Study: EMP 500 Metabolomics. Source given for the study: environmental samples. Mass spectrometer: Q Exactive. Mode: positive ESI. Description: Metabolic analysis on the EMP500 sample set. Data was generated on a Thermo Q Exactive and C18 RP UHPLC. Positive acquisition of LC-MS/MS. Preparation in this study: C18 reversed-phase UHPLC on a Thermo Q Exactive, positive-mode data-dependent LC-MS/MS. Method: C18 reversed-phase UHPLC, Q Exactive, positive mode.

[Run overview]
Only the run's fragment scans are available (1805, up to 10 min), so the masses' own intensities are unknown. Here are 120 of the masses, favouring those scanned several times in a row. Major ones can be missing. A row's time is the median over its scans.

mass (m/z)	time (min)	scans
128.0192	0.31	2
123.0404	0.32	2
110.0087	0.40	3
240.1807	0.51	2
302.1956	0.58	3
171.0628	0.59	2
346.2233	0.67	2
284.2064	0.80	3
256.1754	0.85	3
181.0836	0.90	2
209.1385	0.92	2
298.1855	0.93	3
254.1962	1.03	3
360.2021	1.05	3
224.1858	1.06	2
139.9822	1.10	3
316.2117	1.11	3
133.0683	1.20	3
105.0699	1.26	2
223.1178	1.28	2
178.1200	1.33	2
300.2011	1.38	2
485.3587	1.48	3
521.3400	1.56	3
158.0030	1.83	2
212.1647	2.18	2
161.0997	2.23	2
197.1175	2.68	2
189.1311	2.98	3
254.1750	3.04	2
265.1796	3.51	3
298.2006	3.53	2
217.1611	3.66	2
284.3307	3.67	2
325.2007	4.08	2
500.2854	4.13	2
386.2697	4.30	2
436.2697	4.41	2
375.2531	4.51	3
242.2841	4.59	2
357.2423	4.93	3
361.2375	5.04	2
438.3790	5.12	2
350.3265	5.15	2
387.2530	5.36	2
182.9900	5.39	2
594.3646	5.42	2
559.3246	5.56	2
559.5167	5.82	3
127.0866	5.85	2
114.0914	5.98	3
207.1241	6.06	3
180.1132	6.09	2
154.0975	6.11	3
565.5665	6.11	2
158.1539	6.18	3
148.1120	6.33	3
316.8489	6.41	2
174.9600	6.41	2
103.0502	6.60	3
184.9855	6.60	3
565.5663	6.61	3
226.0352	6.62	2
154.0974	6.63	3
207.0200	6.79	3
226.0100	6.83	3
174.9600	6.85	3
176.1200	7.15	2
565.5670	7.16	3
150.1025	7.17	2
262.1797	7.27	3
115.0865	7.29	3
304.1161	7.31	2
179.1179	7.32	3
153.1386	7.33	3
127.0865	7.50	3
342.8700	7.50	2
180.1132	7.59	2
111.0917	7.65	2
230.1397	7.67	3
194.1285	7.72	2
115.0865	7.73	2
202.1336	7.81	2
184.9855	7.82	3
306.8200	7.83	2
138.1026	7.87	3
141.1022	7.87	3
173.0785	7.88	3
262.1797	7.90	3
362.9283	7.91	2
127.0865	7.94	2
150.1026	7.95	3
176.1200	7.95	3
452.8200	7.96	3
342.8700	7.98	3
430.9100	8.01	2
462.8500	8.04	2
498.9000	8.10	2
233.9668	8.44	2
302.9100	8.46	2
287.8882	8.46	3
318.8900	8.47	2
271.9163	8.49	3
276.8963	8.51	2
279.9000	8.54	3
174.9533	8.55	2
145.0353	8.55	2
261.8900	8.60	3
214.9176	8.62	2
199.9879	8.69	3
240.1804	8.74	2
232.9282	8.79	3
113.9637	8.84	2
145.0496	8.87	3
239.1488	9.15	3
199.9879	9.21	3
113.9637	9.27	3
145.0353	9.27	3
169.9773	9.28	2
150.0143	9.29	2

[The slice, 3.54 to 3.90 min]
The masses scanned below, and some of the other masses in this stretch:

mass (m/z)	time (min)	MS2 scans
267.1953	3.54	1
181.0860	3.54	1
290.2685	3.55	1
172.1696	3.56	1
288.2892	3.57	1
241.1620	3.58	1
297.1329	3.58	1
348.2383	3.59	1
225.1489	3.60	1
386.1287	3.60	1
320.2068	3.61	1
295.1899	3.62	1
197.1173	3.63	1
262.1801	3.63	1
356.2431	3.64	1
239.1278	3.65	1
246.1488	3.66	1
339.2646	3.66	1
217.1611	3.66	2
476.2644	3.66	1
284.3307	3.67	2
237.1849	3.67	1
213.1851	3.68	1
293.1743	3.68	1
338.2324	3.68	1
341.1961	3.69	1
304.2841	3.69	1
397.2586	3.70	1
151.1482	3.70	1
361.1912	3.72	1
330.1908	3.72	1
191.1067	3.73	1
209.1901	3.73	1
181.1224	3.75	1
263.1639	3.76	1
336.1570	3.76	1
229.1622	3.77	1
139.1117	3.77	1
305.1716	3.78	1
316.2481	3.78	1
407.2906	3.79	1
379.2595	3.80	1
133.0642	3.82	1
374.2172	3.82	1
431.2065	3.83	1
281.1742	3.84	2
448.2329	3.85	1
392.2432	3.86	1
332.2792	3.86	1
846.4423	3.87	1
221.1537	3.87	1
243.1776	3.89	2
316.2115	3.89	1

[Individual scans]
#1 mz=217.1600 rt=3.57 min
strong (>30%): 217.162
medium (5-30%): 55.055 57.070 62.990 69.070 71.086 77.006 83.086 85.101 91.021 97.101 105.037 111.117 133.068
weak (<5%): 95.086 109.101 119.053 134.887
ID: Likely formula C12H24OS ([M+H]+, ion C12H25OS+).
Annotated peaks: m/z 55.055 C4H7+; m/z 57.070 C4H9+; m/z 62.990 CH3OS+; m/z 69.070 C5H9+; m/z 71.086 C5H11+; m/z 77.006 C2H5OS+; m/z 83.086 C6H11+; m/z 85.101 C6H13+; m/z 91.021 C3H7OS+; m/z 95.086 C7H11+; m/z 97.101 C7H13+; m/z 105.037 C4H9OS+; m/z 109.101 C8H13+; m/z 111.117 C8H15+; m/z 119.053 C5H11OS+ (loss of C7H14); m/z 133.068 C6H13OS+ (loss of C6H12); m/z 217.162 precursor

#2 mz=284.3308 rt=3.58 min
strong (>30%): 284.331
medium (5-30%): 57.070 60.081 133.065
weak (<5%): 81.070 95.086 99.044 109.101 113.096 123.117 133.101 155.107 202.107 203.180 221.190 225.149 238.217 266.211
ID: Ion formula probably C19H42N+.
Annotated peaks: m/z 57.070 C4H9+; m/z 60.081 C3H10N+; m/z 284.331 precursor

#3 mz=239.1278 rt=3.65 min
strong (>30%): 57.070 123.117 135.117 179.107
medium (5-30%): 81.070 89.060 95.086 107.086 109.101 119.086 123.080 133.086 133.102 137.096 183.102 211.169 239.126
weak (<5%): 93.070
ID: Likely formula C13H18O4 ([M+H]+, ion C13H19O4+).
Annotated peaks: m/z 57.070 C4H9+; m/z 81.070 C6H9+; m/z 89.060 C4H9O2+; m/z 93.070 C7H9+; m/z 95.086 C7H11+; m/z 107.086 C8H11+; m/z 109.101 C8H13+; m/z 119.086 C9H11+; m/z 123.080 C8H11O+; m/z 123.117 C9H15+; m/z 133.086 C6H13O3+; m/z 133.102 C10H13+; m/z 135.117 C10H15+; m/z 137.096 C9H13O+; m/z 179.107 C11H15O2+ (loss of C2H4O2); m/z 183.102 C10H15O3+ (loss of C3H4O); m/z 239.126 precursor

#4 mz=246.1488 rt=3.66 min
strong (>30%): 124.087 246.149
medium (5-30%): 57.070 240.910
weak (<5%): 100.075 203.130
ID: By mass alone: 124.087 C6H10N3+, 57.070 C4H9+.

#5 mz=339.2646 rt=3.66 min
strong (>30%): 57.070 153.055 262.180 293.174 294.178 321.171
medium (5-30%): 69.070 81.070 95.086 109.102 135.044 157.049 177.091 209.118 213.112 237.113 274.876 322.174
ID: Ion formula probably C19H35N2O3+. Another ion of the same compound would help confirm this. Some main peaks are unassigned, so the spectrum may be mixed.

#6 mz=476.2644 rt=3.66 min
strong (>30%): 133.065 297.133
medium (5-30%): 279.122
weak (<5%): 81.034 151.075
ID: Ion formula probably C26H38NO7+.
Annotated peaks: m/z 81.034 C5H5O+; m/z 133.065 C9H9O+; m/z 151.075 C9H11O2+; m/z 279.122 C15H19O5+; m/z 297.133 C15H21O6+

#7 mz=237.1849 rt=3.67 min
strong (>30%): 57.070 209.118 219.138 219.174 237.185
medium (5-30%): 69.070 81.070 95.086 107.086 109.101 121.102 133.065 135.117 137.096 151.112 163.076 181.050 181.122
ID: Likely formula C15H24O2 ([M+H]+, ion C15H25O2+).
Annotated peaks: m/z 57.070 C4H9+; m/z 69.070 C5H9+; m/z 81.070 C6H9+; m/z 95.086 C7H11+; m/z 107.086 C8H11+; m/z 109.101 C8H13+; m/z 121.102 C9H13+; m/z 135.117 C10H15+; m/z 137.096 C9H13O+; m/z 151.112 C10H15O+ (loss of C5H10O); m/z 181.122 C11H17O2+ (loss of C4H8); m/z 219.174 C15H23O+ (loss of H2O); m/z 237.185 precursor

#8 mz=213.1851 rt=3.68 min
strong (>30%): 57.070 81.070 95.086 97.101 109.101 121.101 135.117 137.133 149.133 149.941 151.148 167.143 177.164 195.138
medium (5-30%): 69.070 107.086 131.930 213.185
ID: Likely formula C13H24O2 ([M+H]+, ion C13H25O2+).
Annotated peaks: m/z 57.070 C4H9+; m/z 69.070 C5H9+; m/z 81.070 C6H9+; m/z 95.086 C7H11+; m/z 97.101 C7H13+; m/z 107.086 C8H11+; m/z 109.101 C8H13+; m/z 135.117 C10H15+; m/z 137.133 C10H17+ (loss of C3H8O2); m/z 149.133 C11H17+; m/z 151.148 C11H19+ (loss of C2H6O2); m/z 167.143 C11H19O+ (loss of C2H6O); m/z 177.164 C13H21+ (loss of 2 H2O); m/z 213.185 precursor

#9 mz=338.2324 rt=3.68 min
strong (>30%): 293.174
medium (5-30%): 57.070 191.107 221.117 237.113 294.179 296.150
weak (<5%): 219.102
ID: Ion formula C19H32NO4+; adduct and structure open. This scan alone may not settle the call.
Annotated peaks: m/z 57.070 C4H9+; m/z 191.107 C12H15O2+; m/z 221.117 C13H17O3+; m/z 237.113 C13H17O4+; m/z 293.174 C17H25O4+ (loss of C2H7N)

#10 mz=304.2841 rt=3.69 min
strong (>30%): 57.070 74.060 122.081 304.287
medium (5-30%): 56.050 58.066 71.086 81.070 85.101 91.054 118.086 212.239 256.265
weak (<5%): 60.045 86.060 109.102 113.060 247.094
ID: Tentative formulas, best first: C17H38NO3+, score 0.75. Assuming C17H38NO3+: fragments: 256.265 C16H34NO+, 122.081 C4H12NO3+, 118.086 C5H12NO2+, 113.060 C6H9O2+, 109.102 C8H13+, 91.054 C7H7+, 86.060 C4H8NO+, 85.101 C6H13+, 81.070 C6H9+, 74.060 C3H8NO+, 71.086 C5H11+, 60.045 C2H6NO+, 58.066 C3H8N+, 57.070 C4H9+, 56.050 C3H6N+.

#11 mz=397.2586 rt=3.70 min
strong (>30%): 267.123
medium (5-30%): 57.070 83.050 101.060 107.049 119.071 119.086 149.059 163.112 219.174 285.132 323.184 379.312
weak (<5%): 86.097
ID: Tentatively CC(C)(C)c1cc(CCC(=O)OCC(CO)(CO)CO)cc(C(C)(C)C)c1O (C22H36O6, [M+H]+).
Annotated peaks: m/z 57.070 C4H9+; m/z 83.050 C5H7O+; m/z 101.060 C5H9O2+; m/z 107.049 C7H7O+; m/z 119.071 C5H11O3+; m/z 119.086 C9H11+; m/z 149.059 C9H9O2+; m/z 163.112 C11H15O+; m/z 219.174 C15H23O+; m/z 267.123 C14H19O5+; m/z 285.132 C14H21O6+; m/z 323.184 C18H27O5+ (loss of C4H10O)
Structure candidates for C22H36O6 [M+H]+, most likely first: CC(C)(C)c1cc(CCC(=O)OCC(CO)(CO)CO)cc(C(C)(C)C)c1O: 69%; CC(C)(C)c1cc(CCC(=O)C(O)C(CO)(CO)CO)cc(C(C)(C)C)c1O: 3%; not listed: 28%

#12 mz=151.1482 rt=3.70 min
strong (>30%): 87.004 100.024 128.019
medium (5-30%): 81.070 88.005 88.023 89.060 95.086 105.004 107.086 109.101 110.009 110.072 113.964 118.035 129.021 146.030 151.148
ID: Ion formula C11H19+; adduct and structure open. This scan alone may not settle the call. Some main peaks are unassigned, so the spectrum may be mixed.

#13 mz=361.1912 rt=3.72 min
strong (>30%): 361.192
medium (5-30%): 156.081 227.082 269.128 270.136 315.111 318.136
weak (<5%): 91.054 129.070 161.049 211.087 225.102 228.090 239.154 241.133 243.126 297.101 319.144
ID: Likely formula C23H24N2O2 ([M+H]+, ion C23H25N2O2+).
Annotated peaks: m/z 91.054 C7H7+; m/z 129.070 C10H9+; m/z 156.081 C11H10N+; m/z 211.087 C13H11N2O+; m/z 225.102 C14H13N2O+; m/z 227.082 C13H11N2O2+; m/z 228.090 C13H12N2O2+•; m/z 239.154 C16H19N2+; m/z 241.133 C15H17N2O+; m/z 243.126 C15H17NO2+•; m/z 269.128 C16H17N2O2+ (loss of C7H8); m/z 270.136 C16H18N2O2+•; m/z 318.136 C20H18N2O2+•; m/z 319.144 C20H19N2O2+ (loss of C3H6); m/z 361.192 precursor

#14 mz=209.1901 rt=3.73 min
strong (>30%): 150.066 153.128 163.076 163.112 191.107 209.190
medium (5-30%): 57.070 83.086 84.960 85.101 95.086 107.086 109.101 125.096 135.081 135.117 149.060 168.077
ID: Ion formula C14H25O+; adduct and structure open. Some main peaks are unassigned, so the spectrum may be mixed.

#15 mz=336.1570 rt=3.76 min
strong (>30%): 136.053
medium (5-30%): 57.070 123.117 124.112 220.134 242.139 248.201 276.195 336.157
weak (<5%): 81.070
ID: Ion formula probably C15H27ClNO5+.
Annotated peaks: m/z 57.070 C4H9+; m/z 81.070 C6H9+; m/z 123.117 C9H15+; m/z 124.112 C8H14N+; m/z 136.053 C5H11ClNO+; m/z 220.134 C13H18NO2+; m/z 242.139 C12H20NO4+ (loss of C3H7ClO); m/z 336.157 precursor
Structure candidates for C15H26ClNO5 [M+H]+, most likely first: CC1(C)CC(OC(=O)CCC(=O)O)CC(C)(C)N1OCCCl (in silico): 15%; not listed: 85%

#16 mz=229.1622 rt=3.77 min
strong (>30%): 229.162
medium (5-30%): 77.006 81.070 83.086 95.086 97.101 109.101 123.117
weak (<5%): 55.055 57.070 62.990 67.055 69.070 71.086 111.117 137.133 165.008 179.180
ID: Likely formula C13H24OS ([M+H]+, ion C13H25OS+).
Annotated peaks: m/z 55.055 C4H7+; m/z 57.070 C4H9+; m/z 62.990 CH3OS+; m/z 67.055 C5H7+; m/z 69.070 C5H9+; m/z 71.086 C5H11+; m/z 77.006 C2H5OS+; m/z 81.070 C6H9+; m/z 83.086 C6H11+; m/z 95.086 C7H11+; m/z 97.101 C7H13+; m/z 109.101 C8H13+; m/z 111.117 C8H15+; m/z 123.117 C9H15+; m/z 137.133 C10H17+ (loss of C3H8OS); m/z 179.180 C13H23+ (loss of H2OS); m/z 229.162 precursor

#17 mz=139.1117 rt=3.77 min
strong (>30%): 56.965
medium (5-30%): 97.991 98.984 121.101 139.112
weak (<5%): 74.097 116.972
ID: Ion formula C9H15O+; adduct and structure open. This scan alone may not settle the call. Some main peaks are unassigned, so the spectrum may be mixed.

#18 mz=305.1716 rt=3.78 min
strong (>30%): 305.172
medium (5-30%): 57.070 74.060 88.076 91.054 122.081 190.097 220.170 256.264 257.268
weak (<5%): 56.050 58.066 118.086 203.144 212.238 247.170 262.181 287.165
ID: Ion formula C16H26NaO4+; adduct and structure open. Another ion of the same compound would help confirm this.

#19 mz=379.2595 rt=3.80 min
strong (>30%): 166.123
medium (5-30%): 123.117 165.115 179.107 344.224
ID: Ion formula probably C21H35N2O4+. Another ion of the same compound would help confirm this.
Annotated peaks: m/z 123.117 C9H15+; m/z 165.115 C10H15NO+•; m/z 166.123 C10H16NO+; m/z 179.107 C11H15O2+; m/z 344.224 C21H30NO3+ (loss of H2O + NH3)

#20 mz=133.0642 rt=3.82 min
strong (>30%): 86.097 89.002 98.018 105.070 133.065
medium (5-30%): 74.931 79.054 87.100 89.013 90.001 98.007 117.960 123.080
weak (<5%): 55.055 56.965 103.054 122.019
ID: Neutral losses: CO to 105.070. By mass alone: 105.070 C8H9+, 103.054 C8H7+, 86.097 C5H12N+, 79.054 C6H7+, 55.055 C4H7+. Often a marker: 86.097 (leucine or isoleucine immonium); isomers are possible.

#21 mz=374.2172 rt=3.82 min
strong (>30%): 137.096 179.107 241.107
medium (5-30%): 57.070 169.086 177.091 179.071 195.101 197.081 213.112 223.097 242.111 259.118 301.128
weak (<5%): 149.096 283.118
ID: Likely formula C18H28O7 ([M+NH4]+, ion C18H32NO7+).
Annotated peaks: m/z 57.070 C4H9+; m/z 137.096 C9H13O+; m/z 149.096 C10H13O+; m/z 169.086 C9H13O3+; m/z 177.091 C11H13O2+; m/z 179.071 C10H11O3+; m/z 179.107 C11H15O2+; m/z 195.101 C11H15O3+; m/z 197.081 C10H13O4+; m/z 213.112 C11H17O4+; m/z 241.107 C12H17O5+; m/z 259.118 C12H19O6+; m/z 301.128 C14H21O7+ (loss of C4H11N)

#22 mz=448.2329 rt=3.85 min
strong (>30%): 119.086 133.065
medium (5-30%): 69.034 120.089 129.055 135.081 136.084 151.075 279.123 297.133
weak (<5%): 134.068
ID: Likely formula C24H30O7 ([M+NH4]+, ion C24H34NO7+).
Annotated peaks: m/z 69.034 C4H5O+; m/z 119.086 C9H11+; m/z 129.055 C6H9O3+; m/z 133.065 C9H9O+; m/z 135.081 C9H11O+; m/z 151.075 C9H11O2+; m/z 279.123 C15H19O5+; m/z 297.133 C15H21O6+

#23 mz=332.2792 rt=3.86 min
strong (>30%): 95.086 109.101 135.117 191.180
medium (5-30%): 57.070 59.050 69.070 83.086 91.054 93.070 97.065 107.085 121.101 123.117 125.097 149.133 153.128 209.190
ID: Likely formula C18H34O4 ([M+NH4]+, ion C18H38NO4+).
Annotated peaks: m/z 57.070 C4H9+; m/z 59.050 C3H7O+; m/z 69.070 C5H9+; m/z 83.086 C6H11+; m/z 91.054 C7H7+; m/z 93.070 C7H9+; m/z 95.086 C7H11+; m/z 97.065 C6H9O+; m/z 107.085 C8H11+; m/z 109.101 C8H13+; m/z 121.101 C9H13+; m/z 123.117 C9H15+; m/z 125.097 C8H13O+; m/z 135.117 C10H15+; m/z 149.133 C11H17+; m/z 153.128 C10H17O+
Structure candidates for C18H34O4 [M+NH4]+, most likely first: CC(C)CC(C)(C#CC(C)(CC(C)C)OCCO)OCCO: 29%; not listed: 71%

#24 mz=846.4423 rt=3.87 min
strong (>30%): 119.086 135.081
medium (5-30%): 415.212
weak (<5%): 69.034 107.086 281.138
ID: Ion formula probably C48H64NO12+. Another ion of the same compound would help confirm this.
Annotated peaks: m/z 69.034 C4H5O+; m/z 107.086 C8H11+; m/z 119.086 C9H11+; m/z 135.081 C9H11O+; m/z 281.138 C15H21O5+; m/z 415.212 C24H31O6+

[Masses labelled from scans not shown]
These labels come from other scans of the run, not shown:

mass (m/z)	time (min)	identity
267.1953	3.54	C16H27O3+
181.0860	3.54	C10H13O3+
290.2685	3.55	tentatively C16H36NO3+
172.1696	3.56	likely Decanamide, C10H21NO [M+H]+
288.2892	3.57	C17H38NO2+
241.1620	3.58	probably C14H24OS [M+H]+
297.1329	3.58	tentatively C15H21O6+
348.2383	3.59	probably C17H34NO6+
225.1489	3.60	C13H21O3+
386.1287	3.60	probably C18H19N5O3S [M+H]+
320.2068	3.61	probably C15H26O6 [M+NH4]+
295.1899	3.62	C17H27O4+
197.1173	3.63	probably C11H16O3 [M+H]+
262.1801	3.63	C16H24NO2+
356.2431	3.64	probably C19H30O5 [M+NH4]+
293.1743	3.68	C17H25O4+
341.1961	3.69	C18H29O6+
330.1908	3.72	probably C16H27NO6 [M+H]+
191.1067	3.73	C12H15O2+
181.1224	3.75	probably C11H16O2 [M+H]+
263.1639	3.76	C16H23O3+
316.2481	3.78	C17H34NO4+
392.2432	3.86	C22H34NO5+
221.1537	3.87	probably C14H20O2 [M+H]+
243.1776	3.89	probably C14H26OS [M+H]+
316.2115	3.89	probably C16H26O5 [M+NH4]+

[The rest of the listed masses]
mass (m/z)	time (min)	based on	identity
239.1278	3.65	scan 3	probably C13H18O4 [M+H]+
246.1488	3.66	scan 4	unknown
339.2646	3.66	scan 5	tentatively C19H35N2O3+ (the spectrum may be mixed)
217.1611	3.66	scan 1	probably C12H24OS [M+H]+
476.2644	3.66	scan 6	tentatively C26H38NO7+
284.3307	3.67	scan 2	tentatively C19H42N+
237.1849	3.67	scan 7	probably C15H24O2 [M+H]+
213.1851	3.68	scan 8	probably C13H24O2 [M+H]+
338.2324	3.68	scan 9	probably C19H32NO4+
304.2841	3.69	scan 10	unknown
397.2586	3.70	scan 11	tentatively CC(C)(C)c1cc(CCC(=O)OCC(CO)(CO)CO)cc(C(C)(C)C)c1O, C22H36O6 [M+H]+, usually a lab contaminant
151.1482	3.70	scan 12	probably C11H19+ (the spectrum may be mixed)
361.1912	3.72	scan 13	probably C23H24N2O2 [M+H]+
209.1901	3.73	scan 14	probably C14H25O+ (the spectrum may be mixed)
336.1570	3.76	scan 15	tentatively C15H27ClNO5+
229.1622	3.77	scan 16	probably C13H24OS [M+H]+
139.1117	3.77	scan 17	probably C9H15O+ (the spectrum may be mixed)
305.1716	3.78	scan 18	probably C16H26NaO4+
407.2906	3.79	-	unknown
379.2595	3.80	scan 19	tentatively C21H35N2O4+
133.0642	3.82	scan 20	unknown
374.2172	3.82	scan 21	probably C18H28O7 [M+NH4]+
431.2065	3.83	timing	probably [M+H]+ of the molecule that gives 448.2329 (C24H30O7)
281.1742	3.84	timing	probably [M+H-H2O]+ of the molecule that gives 316.2115 (C16H26O5)
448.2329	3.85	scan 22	probably C24H30O7 [M+NH4]+
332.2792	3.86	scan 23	probably C18H34O4 [M+NH4]+
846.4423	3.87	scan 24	tentatively C48H64NO12+

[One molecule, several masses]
- At 3.85 min, 2 masses probably come from one molecule, C24H30O7: 448.2329 [M+NH4]+ and 431.2065 [M+H]+.
- At 3.89 min, 2 masses probably come from one molecule, C16H26O5: 316.2115 [M+NH4]+ and 281.1742 [M+H-H2O]+.